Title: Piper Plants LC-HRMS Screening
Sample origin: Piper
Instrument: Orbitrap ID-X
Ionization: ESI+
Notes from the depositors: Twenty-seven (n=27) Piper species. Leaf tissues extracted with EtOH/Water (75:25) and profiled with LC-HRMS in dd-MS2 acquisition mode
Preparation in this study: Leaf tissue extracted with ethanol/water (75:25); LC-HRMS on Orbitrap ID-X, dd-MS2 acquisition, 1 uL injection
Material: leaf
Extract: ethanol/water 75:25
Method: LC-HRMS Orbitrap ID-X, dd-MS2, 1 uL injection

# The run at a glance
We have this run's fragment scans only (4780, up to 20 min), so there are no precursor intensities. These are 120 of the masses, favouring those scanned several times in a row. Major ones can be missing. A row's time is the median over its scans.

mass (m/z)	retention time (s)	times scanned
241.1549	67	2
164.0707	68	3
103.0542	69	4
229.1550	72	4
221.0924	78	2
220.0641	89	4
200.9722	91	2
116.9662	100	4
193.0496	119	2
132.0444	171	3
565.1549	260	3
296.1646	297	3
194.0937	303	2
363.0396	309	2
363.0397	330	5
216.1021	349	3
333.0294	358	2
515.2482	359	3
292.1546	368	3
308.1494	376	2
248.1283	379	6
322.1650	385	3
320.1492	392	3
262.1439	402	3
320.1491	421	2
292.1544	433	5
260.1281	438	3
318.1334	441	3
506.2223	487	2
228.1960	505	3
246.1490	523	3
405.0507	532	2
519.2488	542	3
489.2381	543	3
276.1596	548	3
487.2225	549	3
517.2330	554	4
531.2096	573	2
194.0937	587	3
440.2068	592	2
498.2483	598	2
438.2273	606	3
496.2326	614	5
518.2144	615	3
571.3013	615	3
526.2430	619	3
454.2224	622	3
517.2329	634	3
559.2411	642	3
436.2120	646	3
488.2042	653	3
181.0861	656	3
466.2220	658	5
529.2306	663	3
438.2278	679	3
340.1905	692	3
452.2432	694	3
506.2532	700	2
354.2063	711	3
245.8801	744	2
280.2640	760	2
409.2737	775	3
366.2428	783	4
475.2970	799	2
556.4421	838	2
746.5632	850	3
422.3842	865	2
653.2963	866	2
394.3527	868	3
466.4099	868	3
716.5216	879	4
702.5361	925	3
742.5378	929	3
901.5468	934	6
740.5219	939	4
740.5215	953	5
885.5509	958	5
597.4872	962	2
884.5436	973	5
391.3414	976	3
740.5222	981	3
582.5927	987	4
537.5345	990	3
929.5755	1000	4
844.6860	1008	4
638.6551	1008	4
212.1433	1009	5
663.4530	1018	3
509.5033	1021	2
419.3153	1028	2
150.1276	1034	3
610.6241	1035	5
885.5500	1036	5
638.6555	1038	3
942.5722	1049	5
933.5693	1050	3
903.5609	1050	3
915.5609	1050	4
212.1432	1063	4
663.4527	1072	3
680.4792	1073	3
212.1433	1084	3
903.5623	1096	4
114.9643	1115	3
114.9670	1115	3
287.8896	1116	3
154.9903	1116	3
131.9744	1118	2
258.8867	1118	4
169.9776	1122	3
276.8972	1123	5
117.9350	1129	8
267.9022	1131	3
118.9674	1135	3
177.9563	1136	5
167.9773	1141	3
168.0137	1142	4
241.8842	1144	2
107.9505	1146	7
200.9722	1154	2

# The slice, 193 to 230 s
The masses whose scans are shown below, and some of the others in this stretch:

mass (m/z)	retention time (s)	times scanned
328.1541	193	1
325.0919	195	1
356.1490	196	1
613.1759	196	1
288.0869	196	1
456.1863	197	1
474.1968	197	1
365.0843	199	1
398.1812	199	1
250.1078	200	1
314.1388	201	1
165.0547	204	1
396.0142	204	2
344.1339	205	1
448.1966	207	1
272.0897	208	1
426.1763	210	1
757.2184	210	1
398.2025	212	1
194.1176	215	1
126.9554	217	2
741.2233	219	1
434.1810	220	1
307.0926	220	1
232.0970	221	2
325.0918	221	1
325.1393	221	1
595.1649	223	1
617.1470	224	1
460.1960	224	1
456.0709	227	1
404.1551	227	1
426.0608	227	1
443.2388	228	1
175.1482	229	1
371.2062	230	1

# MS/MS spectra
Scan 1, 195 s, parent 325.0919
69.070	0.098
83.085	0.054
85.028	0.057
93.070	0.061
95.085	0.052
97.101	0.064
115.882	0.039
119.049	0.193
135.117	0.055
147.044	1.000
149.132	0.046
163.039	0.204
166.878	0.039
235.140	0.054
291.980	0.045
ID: Ion formula C15H17O8+; adduct and structure open. Confidence 0.99. Class: Cinnamic acids and derivatives.
Fragment ions: m/z 69.070 C5H9+ | m/z 83.085 C6H11+ | m/z 85.028 C4H5O2+ | m/z 93.070 C7H9+ | m/z 95.085 C7H11+ | m/z 97.101 C7H13+ | m/z 119.049 C8H7O+ | m/z 147.044 C9H7O2+ | m/z 163.039 C9H7O3+

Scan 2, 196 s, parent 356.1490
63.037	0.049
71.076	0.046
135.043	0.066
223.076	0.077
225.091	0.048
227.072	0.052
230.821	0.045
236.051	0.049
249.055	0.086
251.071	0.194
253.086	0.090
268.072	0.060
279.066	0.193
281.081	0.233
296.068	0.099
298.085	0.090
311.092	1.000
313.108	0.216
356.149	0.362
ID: Ion formula C20H22NO5+; adduct and structure open.

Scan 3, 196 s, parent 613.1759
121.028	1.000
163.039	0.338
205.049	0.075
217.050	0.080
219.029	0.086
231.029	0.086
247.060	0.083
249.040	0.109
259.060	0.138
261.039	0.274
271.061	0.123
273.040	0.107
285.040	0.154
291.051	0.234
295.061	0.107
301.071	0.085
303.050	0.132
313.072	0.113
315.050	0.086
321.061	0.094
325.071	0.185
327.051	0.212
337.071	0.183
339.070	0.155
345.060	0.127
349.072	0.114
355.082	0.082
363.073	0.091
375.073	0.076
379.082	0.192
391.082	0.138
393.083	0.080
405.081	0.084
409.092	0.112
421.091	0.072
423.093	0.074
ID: C27H33O16+; most likely C27H32O16 as [M+H]+. No structure assigned. Confidence 0.97.
Fragment ions: m/z 121.028 C7H5O2+ | m/z 163.039 C9H7O3+ | m/z 205.049 C11H9O4+ | m/z 219.029 C11H7O5+ | m/z 231.029 C12H7O5+ | m/z 247.060 C13H11O5+ | m/z 249.040 C12H9O6+ | m/z 259.060 C14H11O5+ | m/z 261.039 C13H9O6+ | m/z 273.040 C14H9O6+ | m/z 301.071 C16H13O6+ | m/z 303.050 C15H11O7+ | m/z 315.050 C16H11O7+ | m/z 325.071 C18H13O6+ | m/z 337.071 C19H13O6+ | m/z 339.070 C15H15O9+ | m/z 345.060 C17H13O8+ | m/z 355.082 C19H15O7+ | m/z 405.081 C19H17O10+ | m/z 423.093 C19H19O11+
Candidates for C27H32O16 [M+H]+, with the chance of each: O=C(CC(=O)c1c(O)c(C2OC(CO)C(O)C(O)C2O)c(O)c(C2OC(CO)C(O)C(O)C2O)c1O)c1ccc(O)cc1: 0.48 | O=C1CC(O)(c2ccc(O)cc2)Oc2c1c(O)c(C1OC(CO)C(O)C(O)C1O)c(O)c2C1OC(CO)C(O)C(O)C1O: 0.11 | not listed: 0.41

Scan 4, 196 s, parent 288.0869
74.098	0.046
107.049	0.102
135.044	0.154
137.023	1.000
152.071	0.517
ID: C15H14NO5+; most likely C15H13NO5 as [M+H]+. No structure assigned. Confidence 0.82.
Fragment ions: m/z 107.049 C7H7O+ | m/z 135.044 C8H7O2+ | m/z 137.023 C7H5O3+ | m/z 152.071 C8H10NO2+
Candidates for C15H13NO5 [M+H]+, with the chance of each: 2-[(2,4-dihydroxybenzoyl)amino]-2-phenylacetic acid, O=C(NC(C(=O)O)c1ccccc1)c1ccc(O)cc1O: 0.11 | 2-[(2,6-dihydroxybenzoyl)amino]-2-phenylacetic acid, O=C(NC(C(=O)O)c1ccccc1)c1c(O)cccc1O: 0.06 | not listed: 0.83

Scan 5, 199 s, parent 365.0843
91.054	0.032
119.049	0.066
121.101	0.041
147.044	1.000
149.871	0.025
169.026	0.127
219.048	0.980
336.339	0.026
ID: C15H18NaO9+; most likely C15H18O9 as [M+Na]+. No structure assigned. Confidence 0.97.
Fragment ions: m/z 119.049 C8H7O+ | m/z 121.101 C9H13+ | m/z 147.044 C9H7O2+ | m/z 169.026 C9H6NaO2+ | m/z 219.048 C6H12NaO7+
Candidates for C15H18O9 [M+Na]+, with the chance of each: O=C(C=Cc1ccc(O)cc1)OC(=O)C(O)C(O)C(O)C(O)CO: 0.09 | O=C(C=Cc1ccc(O)cc1)OC(C(=O)O)C(O)C(O)C(O)CO (in silico): 0.07 | O=C(C=Cc1ccc(O)cc1)OOCC1OC(O)C(O)C(O)C1O (in silico): 0.03 | not listed: 0.81

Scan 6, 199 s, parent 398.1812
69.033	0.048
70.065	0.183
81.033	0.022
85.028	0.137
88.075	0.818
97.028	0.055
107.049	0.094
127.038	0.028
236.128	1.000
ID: Ion formula C19H28NO8+; adduct and structure open. Confidence 0.99.
Fragment ions: m/z 69.033 C4H5O+ | m/z 70.065 C4H8N+ | m/z 85.028 C4H5O2+ | m/z 88.075 C4H10NO+ | m/z 97.028 C5H5O2+ | m/z 107.049 C7H7O+ | m/z 236.128 C13H18NO3+

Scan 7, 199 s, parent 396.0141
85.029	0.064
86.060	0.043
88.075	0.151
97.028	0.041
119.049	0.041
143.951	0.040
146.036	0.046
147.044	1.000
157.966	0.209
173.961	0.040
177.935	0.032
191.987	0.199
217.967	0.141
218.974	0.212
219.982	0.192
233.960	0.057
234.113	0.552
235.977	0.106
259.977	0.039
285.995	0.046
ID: Precursor loses C6H8O6 to 219.982. Small ions: 88.075 C4H10NO+, 85.029 C4H5O2+.

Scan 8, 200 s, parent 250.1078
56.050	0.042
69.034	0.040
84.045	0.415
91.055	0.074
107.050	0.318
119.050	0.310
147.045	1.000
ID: C13H16NO4+; most likely C13H15NO4 as [M+H]+. No structure assigned. Confidence 0.82.
Fragment ions: m/z 56.050 C3H6N+ | m/z 69.034 C4H5O+ | m/z 84.045 C4H6NO+ | m/z 91.055 C7H7+ | m/z 107.050 C7H7O+ | m/z 119.050 C8H7O+
Candidates for C13H15NO4 [M+H]+, with the chance of each: 4-[[(E)-3-(4-hydroxyphenyl)prop-2-enoyl]amino]butanoic acid, O=C(O)CCCNC(=O)C=Cc1ccc(O)cc1 (in silico): 0.14 | not listed: 0.86

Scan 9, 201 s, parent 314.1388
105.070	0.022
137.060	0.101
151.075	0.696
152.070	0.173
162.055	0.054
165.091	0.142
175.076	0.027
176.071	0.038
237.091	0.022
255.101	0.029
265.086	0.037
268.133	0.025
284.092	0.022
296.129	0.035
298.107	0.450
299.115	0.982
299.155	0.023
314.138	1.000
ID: C18H20NO4+; most likely C18H19NO4 as [M+H]+. No structure assigned. Confidence 0.72.
Fragment ions: m/z 137.060 C8H9O2+ | m/z 151.075 C9H11O2+ | m/z 152.070 C8H10NO2+ | m/z 162.055 C9H8NO2+ | m/z 165.091 C10H13O2+ | m/z 298.107 C17H16NO4+ (loss of CH4) | m/z 299.115 C17H17NO4+• | m/z 314.138 precursor

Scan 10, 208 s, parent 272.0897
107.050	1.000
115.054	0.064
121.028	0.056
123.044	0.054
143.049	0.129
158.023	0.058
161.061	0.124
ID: Small ions: 123.044 C7H7O2+, 115.054 C9H7+.

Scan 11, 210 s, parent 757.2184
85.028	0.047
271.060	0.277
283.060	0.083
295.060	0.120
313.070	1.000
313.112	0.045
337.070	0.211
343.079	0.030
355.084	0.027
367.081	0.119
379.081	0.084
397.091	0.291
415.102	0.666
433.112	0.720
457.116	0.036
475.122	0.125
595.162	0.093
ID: Ion formula C33H41O20+; adduct and structure open. Confidence 1.00. Class: Flavonoids.
Fragment ions: m/z 85.028 C4H5O2+ | m/z 271.060 C15H11O5+ | m/z 283.060 C16H11O5+ | m/z 295.060 C17H11O5+ | m/z 313.070 C17H13O6+ | m/z 313.112 C11H21O10+ | m/z 337.070 C19H13O6+ | m/z 367.081 C20H15O7+ | m/z 379.081 C21H15O7+ | m/z 397.091 C21H17O8+ | m/z 415.102 C21H19O9+ | m/z 433.112 C21H21O10+ | m/z 475.122 C23H23O11+

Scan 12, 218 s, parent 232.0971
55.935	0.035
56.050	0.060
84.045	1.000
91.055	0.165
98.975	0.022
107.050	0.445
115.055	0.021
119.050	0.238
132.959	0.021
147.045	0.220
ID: Small ions: 91.055 C7H7+, 84.045 C4H6NO+, 56.050 C3H6N+. Commonly read as 91.055 (benzyl or tropylium), 84.045 (glutamate or glutamine fragment), though other structures fit.

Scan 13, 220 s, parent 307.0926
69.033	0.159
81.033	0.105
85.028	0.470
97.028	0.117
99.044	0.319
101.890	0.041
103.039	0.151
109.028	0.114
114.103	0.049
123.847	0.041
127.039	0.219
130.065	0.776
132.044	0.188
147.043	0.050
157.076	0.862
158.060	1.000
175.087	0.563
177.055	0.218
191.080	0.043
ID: C14H15N2O6+; most likely C14H14N2O6 as [M+H]+. No structure assigned. Confidence 0.74.
Fragment ions: m/z 69.033 C4H5O+ | m/z 81.033 C5H5O+ | m/z 85.028 C4H5O2+ | m/z 97.028 C5H5O2+ | m/z 99.044 C5H7O2+ | m/z 103.039 C4H7O3+ | m/z 109.028 C6H5O2+ | m/z 127.039 C6H7O3+ | m/z 130.065 C9H8N+ | m/z 132.044 C8H6NO+ | m/z 147.043 C9H7O2+ | m/z 157.076 C10H9N2+ | m/z 158.060 C10H8NO+ | m/z 175.087 C10H11N2O+ | m/z 177.055 C10H9O3+ | m/z 191.080 C10H11N2O2+

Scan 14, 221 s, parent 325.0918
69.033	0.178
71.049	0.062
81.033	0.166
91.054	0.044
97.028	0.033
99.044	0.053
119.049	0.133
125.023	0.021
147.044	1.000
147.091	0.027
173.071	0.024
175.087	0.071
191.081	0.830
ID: Small ions: 99.044 C5H7O2+, 81.033 C5H5O+, 71.049 C4H7O+, 69.033 C4H5O+.

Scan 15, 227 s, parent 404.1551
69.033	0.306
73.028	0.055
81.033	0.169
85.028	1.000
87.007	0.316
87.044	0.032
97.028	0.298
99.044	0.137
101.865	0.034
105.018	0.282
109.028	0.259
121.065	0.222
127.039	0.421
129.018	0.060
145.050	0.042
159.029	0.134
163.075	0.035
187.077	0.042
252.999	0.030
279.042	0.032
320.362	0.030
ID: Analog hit: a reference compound | Cc1cc(OC2OC(COC(=O)CC(=O)O)C(O)C(O)C2O)c(C(C)C)cc1O | [M+NH4]+ | delta -28.0313 | -C2H4. So [M+NH4]+ of C17H22O10. Treat the relationship as a lead only.
Fragment ions: m/z 69.033 C4H5O+ | m/z 73.028 C3H5O2+ | m/z 81.033 C5H5O+ | m/z 85.028 C4H5O2+ | m/z 87.007 C3H3O3+ | m/z 87.044 C4H7O2+ | m/z 97.028 C5H5O2+ | m/z 99.044 C5H7O2+ | m/z 105.018 C3H5O4+ | m/z 109.028 C6H5O2+ | m/z 121.065 C8H9O+ | m/z 127.039 C6H7O3+ | m/z 129.018 C5H5O4+ | m/z 145.050 C6H9O4+ | m/z 159.029 C6H7O5+ | m/z 163.075 C10H11O2+

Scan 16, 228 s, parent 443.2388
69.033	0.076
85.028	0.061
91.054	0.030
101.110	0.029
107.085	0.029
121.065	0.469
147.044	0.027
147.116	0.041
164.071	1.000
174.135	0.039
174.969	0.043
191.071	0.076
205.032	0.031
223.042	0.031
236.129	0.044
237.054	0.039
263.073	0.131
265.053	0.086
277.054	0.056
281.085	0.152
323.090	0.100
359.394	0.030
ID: Small ions: 121.065 C8H9O+, 85.028 C4H5O2+, 69.033 C4H5O+.

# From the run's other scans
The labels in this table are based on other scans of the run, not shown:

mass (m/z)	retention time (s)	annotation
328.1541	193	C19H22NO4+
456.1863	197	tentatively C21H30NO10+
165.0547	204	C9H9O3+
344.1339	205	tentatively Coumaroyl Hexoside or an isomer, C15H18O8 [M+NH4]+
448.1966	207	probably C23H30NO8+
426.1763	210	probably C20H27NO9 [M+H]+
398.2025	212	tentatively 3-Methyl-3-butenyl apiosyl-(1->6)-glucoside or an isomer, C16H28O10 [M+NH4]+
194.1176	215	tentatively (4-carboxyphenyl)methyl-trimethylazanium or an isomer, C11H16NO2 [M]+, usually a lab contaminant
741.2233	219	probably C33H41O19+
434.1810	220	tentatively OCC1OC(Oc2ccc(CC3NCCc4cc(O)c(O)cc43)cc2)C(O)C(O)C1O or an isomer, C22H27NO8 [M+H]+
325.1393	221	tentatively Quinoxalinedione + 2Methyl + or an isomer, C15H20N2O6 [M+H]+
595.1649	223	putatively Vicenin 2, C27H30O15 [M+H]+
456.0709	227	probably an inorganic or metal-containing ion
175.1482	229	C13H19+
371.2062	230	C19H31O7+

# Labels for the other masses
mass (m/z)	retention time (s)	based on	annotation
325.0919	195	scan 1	C15H17O8+
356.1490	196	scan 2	probably C20H22NO5+
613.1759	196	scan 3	probably C27H32O16 [M+H]+
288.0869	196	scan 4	probably C15H13NO5 [M+H]+
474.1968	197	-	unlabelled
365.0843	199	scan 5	probably C15H18O9 [M+Na]+
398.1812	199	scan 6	C19H28NO8+
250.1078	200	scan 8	probably C13H15NO4 [M+H]+
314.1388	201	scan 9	probably C18H19NO4 [M+H]+
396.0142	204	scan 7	unlabelled
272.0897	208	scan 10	unlabelled
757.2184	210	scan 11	C33H41O20+
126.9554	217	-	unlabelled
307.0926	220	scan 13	probably C14H14N2O6 [M+H]+
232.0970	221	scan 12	unlabelled
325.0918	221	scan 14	unlabelled
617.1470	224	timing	probably [M+Na]+ of the molecule that gives 595.1649 (putatively Vicenin 2)
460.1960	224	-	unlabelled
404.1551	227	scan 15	probably C17H22O10 [M+NH4]+
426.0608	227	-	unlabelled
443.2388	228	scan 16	unlabelled

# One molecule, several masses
- At 223 s, 2 masses probably come from one molecule, putatively Vicenin 2 (C27H30O15): 595.1649 [M+H]+ and 617.1470 [M+Na]+.